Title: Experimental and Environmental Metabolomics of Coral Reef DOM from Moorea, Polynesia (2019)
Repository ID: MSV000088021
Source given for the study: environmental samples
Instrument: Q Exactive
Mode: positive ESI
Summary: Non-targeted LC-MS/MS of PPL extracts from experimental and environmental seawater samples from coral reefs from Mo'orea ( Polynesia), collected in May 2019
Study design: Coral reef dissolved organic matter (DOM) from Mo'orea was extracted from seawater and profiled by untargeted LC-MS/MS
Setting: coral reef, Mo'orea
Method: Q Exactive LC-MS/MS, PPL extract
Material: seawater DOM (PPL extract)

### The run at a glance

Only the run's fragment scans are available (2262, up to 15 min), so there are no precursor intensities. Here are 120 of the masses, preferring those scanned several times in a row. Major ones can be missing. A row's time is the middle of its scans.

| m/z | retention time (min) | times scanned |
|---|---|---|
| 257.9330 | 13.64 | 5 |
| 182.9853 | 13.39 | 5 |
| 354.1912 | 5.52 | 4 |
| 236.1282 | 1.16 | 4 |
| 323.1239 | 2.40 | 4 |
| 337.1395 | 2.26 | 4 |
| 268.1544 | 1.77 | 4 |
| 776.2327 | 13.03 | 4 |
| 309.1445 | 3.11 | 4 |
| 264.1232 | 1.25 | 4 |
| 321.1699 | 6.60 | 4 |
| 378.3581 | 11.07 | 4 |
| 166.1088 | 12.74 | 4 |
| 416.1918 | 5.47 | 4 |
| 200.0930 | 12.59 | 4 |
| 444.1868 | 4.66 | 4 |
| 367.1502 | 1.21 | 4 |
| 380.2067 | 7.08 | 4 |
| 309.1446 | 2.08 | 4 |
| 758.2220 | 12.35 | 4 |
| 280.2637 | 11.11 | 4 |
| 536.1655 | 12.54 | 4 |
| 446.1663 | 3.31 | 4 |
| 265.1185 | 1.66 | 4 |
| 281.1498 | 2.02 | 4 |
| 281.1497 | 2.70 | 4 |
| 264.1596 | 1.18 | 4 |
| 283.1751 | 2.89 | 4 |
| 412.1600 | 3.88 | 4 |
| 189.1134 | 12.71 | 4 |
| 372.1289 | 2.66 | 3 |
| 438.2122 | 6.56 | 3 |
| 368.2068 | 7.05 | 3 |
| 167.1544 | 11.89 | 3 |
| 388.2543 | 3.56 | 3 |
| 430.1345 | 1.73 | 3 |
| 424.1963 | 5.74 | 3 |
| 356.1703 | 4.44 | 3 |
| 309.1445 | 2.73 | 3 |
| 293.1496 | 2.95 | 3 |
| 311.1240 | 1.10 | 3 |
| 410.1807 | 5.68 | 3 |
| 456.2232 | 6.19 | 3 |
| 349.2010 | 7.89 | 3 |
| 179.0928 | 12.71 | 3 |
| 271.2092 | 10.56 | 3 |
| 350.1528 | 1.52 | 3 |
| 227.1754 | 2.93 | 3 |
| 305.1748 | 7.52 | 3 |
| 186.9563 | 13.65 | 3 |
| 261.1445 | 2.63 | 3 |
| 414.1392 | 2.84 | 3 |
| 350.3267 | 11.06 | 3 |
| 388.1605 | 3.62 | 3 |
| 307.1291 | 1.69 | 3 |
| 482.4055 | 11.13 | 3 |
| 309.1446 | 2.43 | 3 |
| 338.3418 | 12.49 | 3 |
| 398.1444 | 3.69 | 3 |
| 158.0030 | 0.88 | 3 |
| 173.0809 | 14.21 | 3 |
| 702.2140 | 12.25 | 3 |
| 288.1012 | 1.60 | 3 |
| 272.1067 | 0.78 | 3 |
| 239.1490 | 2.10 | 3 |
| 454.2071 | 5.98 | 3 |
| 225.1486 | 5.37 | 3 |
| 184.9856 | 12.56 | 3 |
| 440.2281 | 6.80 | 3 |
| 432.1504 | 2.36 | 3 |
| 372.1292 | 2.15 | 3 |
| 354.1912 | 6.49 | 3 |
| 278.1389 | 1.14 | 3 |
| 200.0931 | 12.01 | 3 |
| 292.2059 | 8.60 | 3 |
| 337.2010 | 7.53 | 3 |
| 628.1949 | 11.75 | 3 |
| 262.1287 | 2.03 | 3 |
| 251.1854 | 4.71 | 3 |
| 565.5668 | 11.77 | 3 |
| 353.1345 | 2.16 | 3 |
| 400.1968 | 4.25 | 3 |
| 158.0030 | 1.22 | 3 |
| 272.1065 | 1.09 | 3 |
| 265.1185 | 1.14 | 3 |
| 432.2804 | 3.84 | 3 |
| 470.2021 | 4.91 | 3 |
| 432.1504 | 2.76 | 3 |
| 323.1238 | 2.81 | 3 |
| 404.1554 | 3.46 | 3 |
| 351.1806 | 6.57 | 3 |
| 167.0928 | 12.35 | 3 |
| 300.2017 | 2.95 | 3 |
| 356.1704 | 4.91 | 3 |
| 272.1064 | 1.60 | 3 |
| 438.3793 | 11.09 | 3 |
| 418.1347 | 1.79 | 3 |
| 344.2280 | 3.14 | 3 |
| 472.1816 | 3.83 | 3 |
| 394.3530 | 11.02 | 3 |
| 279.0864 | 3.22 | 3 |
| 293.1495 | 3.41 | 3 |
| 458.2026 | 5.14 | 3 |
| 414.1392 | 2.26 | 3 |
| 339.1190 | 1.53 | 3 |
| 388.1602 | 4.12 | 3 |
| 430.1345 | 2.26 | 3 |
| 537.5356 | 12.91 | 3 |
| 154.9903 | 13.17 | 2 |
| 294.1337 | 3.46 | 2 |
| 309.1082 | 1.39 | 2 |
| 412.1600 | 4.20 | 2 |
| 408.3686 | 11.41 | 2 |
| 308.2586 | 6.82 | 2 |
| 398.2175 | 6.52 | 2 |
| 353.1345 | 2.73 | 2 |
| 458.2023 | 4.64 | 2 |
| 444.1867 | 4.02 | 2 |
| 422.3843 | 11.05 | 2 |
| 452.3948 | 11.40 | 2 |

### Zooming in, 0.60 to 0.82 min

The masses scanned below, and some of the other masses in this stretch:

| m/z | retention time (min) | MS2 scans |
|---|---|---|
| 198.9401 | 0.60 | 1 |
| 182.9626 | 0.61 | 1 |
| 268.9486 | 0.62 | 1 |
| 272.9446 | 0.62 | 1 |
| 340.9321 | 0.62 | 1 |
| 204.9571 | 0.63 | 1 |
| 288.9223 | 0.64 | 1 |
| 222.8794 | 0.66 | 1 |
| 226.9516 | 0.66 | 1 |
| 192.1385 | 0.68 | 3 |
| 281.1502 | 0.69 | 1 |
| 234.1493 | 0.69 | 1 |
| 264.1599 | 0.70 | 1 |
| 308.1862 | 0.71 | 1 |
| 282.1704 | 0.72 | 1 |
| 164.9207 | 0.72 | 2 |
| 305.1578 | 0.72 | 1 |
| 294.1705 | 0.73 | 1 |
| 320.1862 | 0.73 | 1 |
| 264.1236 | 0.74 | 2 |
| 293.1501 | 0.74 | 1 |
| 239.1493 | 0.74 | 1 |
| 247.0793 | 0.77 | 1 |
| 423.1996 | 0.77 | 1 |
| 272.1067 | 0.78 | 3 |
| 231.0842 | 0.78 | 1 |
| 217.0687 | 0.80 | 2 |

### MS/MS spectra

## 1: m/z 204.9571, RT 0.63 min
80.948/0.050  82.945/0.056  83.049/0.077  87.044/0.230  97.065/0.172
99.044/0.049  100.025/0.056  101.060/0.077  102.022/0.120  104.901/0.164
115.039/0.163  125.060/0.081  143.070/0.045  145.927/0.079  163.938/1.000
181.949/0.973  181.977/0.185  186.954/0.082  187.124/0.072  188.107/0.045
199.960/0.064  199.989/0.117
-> Likely inorganic or metal-containing ion. This scan alone may not settle the call.

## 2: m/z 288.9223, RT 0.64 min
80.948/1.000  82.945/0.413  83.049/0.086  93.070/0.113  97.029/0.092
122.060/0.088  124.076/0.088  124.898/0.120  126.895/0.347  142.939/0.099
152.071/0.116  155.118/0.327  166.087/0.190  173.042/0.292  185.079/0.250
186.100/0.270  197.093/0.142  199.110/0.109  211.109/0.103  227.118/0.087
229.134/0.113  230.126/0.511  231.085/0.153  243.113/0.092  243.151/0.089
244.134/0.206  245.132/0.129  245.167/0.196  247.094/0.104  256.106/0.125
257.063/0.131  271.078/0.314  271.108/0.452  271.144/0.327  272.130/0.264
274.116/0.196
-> Likely inorganic or metal-containing ion. This scan alone may not settle the call.

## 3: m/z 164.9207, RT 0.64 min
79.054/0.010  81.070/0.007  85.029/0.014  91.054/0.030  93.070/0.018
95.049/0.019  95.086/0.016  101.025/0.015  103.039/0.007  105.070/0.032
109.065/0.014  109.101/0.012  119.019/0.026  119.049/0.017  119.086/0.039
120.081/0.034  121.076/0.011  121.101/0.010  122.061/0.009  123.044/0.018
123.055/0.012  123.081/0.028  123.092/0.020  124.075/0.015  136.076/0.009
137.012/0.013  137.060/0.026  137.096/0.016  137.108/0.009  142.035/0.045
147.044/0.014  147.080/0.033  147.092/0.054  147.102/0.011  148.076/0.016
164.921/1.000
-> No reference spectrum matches. No formula scored well.

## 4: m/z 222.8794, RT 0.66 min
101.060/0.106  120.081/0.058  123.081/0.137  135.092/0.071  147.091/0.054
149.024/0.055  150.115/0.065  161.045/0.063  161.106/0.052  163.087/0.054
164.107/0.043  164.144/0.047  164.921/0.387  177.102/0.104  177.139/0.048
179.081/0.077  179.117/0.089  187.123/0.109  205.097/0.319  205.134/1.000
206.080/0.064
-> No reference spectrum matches. No formula scored well.

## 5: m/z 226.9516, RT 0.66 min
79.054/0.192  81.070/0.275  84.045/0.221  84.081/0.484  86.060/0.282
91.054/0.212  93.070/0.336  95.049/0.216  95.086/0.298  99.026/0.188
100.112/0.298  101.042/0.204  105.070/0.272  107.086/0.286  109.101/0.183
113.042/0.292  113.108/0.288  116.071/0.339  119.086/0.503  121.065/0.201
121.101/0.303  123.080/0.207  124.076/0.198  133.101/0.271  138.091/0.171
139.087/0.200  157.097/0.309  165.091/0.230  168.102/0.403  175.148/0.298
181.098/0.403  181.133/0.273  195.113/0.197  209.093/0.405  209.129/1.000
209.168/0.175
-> Likely salt cluster ion. This scan alone may not settle the call.

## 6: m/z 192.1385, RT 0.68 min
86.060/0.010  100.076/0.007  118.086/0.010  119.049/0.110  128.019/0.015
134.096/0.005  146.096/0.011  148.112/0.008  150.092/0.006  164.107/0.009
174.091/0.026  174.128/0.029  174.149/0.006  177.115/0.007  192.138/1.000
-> Likely DEET, CCN(CC)C(=O)c1cccc(C)c1 (C12H17NO, [M+H]+).
Candidates for C12H17NO [M+H]+, with the chance of each:
DEET, CCN(CC)C(=O)c1cccc(C)c1, p=0.78
something else, p=0.22
Peaks:
86.060: C4H8NO+
100.076: C5H10NO+ from *C(=O)N(CC)CC
119.049: C8H7O+ from *C(=O)c1cccc(C)c1
134.096: C9H12N+ loss of C3H6O
146.096: C10H12N+ loss of C2H6O
148.112: C10H14N+ loss of C2H4O
150.092: C9H12NO+ loss of C3H6
164.107: C10H14NO+ loss of C2H4
174.128: C12H16N+ loss of H2O
192.138: C12H18NO+ (precursor)

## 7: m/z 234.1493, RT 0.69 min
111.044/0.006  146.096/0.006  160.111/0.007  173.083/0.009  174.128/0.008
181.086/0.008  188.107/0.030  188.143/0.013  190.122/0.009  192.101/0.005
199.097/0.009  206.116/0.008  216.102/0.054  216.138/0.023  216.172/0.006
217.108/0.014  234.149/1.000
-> The ion is C14H20NO2+.
Peaks:
111.044: C6H7O2+
146.096: C10H12N+ loss of C4H8O2
160.111: C11H14N+ loss of C3H6O2
173.083: C11H11NO+•
174.128: C12H16N+ loss of C2H4O2
188.107: C12H14NO+ loss of C2H6O
188.143: C13H18N+ loss of CH2O2
190.122: C12H16NO+ loss of C2H4O
192.101: C11H14NO2+ loss of C3H6
216.138: C14H18NO+ loss of H2O
234.149: C14H20NO2+ (precursor)

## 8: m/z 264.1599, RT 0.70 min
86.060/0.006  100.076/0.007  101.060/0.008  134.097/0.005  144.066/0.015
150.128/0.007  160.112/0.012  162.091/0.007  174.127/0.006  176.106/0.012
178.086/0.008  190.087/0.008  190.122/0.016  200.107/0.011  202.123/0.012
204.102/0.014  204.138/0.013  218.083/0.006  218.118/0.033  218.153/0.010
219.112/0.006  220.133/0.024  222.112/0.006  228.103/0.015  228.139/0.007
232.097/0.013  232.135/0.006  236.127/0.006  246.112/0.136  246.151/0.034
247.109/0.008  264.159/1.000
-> The ion is C15H22NO3+.

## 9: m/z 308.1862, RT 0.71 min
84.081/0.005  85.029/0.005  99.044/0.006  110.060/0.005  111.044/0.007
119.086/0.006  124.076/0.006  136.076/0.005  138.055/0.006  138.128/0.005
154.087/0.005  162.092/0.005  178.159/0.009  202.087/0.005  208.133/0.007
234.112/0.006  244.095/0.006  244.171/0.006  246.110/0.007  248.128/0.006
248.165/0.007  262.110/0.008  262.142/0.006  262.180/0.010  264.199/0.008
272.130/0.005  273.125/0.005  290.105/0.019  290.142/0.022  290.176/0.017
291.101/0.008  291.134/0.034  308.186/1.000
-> Tentative composition C17H26NO4+. This scan alone may not settle the call.

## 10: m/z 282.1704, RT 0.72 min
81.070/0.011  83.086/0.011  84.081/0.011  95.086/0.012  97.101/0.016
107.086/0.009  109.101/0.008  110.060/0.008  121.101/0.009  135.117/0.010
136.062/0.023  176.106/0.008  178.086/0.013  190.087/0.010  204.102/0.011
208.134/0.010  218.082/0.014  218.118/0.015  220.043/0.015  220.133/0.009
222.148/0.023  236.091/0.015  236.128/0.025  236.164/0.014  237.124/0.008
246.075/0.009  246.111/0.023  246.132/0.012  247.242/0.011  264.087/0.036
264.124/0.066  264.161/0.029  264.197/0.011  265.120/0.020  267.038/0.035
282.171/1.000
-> The ion is C15H24NO4+. This scan alone may not settle the call.

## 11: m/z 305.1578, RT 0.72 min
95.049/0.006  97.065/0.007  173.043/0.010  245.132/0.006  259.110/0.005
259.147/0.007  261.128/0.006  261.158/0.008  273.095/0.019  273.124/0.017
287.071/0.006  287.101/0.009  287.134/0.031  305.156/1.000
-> Tentative composition C12H26NaO7+. This ion alone may not settle the call.

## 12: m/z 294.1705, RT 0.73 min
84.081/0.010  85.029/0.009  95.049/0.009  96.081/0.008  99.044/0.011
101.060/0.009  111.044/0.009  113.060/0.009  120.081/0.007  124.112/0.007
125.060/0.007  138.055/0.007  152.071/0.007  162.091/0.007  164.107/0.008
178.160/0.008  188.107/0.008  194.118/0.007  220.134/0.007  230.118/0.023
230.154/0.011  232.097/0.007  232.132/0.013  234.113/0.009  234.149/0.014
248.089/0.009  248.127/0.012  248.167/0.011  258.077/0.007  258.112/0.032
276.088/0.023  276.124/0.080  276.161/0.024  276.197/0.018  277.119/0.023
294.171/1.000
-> The ion is C16H24NO4+. This scan alone may not settle the call.

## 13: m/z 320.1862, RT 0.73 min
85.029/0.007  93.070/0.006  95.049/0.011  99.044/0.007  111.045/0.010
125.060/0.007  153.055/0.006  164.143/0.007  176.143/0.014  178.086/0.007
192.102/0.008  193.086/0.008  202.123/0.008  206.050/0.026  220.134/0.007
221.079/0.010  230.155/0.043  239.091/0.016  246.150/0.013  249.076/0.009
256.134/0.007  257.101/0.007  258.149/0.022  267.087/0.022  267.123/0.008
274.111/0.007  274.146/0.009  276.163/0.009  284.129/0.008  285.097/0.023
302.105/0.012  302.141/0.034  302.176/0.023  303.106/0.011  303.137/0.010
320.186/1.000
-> Tentative composition C18H26NO4+. This scan alone may not settle the call.
Peaks:
85.029: C4H5O2+
93.070: C7H9+
95.049: C6H7O+
99.044: C5H7O2+
111.045: C6H7O2+
125.060: C7H9O2+
153.055: C8H9O3+
164.143: C11H18N+
176.143: C12H18N+
178.086: C10H12NO2+
192.102: C11H14NO2+
193.086: C11H13O3+
202.123: C13H16NO+
220.134: C13H18NO2+
230.155: C15H20NO+ loss of C3H6O3
246.150: C15H20NO2+ loss of C3H6O2
256.134: C16H18NO2+
258.149: C16H20NO2+ loss of C2H6O2
302.176: C18H24NO3+ loss of H2O
320.186: C18H26NO4+ (precursor)

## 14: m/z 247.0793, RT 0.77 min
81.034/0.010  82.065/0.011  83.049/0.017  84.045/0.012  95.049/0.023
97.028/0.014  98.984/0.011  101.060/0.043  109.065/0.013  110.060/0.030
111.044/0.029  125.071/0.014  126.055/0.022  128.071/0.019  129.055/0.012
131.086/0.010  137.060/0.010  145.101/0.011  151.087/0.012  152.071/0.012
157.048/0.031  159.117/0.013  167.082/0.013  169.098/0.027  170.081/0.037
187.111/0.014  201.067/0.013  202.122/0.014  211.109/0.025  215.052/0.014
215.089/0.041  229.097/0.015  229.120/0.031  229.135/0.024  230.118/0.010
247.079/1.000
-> Tentative composition C8H16NaO7+.

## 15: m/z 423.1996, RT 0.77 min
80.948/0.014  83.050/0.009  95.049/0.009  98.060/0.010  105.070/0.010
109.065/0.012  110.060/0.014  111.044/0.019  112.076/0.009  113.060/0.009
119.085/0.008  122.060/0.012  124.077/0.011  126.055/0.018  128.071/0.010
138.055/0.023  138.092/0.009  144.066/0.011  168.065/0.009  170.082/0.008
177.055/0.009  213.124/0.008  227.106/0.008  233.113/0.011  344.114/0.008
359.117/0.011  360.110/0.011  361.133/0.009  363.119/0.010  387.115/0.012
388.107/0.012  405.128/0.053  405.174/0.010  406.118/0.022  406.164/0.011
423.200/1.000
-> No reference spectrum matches. No formula scored well. By mass alone: 168.065 C8H10NO3+, 144.066 C6H10NO3+, 138.092 C8H12NO+, 138.055 C7H8NO2+, 128.071 C6H10NO2+, 126.055 C6H8NO2+, 122.060 C7H8NO+, 113.060 C6H9O2+, 112.076 C6H10NO+, 111.044 C6H7O2+, 110.060 C6H8NO+, 109.065 C7H9O+, 105.070 C8H9+, 98.060 C5H8NO+, 95.049 C6H7O+, 83.050 C5H7O+.

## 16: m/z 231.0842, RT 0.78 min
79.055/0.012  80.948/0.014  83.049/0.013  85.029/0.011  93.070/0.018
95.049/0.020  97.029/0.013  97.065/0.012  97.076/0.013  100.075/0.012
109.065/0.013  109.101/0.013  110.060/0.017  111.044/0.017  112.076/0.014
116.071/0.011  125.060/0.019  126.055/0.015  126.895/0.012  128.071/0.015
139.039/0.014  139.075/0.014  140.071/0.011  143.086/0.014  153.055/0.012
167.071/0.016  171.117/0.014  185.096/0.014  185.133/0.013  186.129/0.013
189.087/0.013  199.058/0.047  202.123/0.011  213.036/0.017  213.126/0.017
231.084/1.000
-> Tentative composition C8H16NaO6+. This scan alone may not settle the call.

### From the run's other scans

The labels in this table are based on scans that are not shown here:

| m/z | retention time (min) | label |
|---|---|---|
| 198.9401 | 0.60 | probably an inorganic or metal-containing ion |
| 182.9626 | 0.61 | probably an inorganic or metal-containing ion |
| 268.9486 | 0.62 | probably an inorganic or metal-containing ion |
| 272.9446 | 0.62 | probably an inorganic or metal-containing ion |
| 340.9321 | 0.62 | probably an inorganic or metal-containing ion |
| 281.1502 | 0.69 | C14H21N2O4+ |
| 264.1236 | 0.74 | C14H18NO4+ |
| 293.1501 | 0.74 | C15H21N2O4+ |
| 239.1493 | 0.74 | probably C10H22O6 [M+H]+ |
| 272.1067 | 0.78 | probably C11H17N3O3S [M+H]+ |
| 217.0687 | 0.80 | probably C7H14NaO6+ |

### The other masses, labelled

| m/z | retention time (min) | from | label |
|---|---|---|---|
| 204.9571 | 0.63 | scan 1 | probably an inorganic or metal-containing ion |
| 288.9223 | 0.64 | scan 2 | probably an inorganic or metal-containing ion |
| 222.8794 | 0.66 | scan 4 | no label |
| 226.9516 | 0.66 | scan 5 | probably a salt cluster ion |
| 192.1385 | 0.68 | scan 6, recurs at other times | likely DEET, C12H17NO [M+H]+ (perhaps background, or a peak's tail) |
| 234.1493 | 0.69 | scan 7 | C14H20NO2+ |
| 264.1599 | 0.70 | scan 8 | probably C15H22NO3+ |
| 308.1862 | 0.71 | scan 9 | tentatively C17H26NO4+ |
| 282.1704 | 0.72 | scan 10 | probably C15H24NO4+ |
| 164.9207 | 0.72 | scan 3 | no label |
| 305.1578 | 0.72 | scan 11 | tentatively C12H26NaO7+ |
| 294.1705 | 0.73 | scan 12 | probably C16H24NO4+ |
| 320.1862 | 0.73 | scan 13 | tentatively C18H26NO4+ |
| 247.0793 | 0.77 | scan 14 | tentatively C8H16NaO7+ |
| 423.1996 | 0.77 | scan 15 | no label |
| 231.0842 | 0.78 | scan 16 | tentatively C8H16NaO6+ |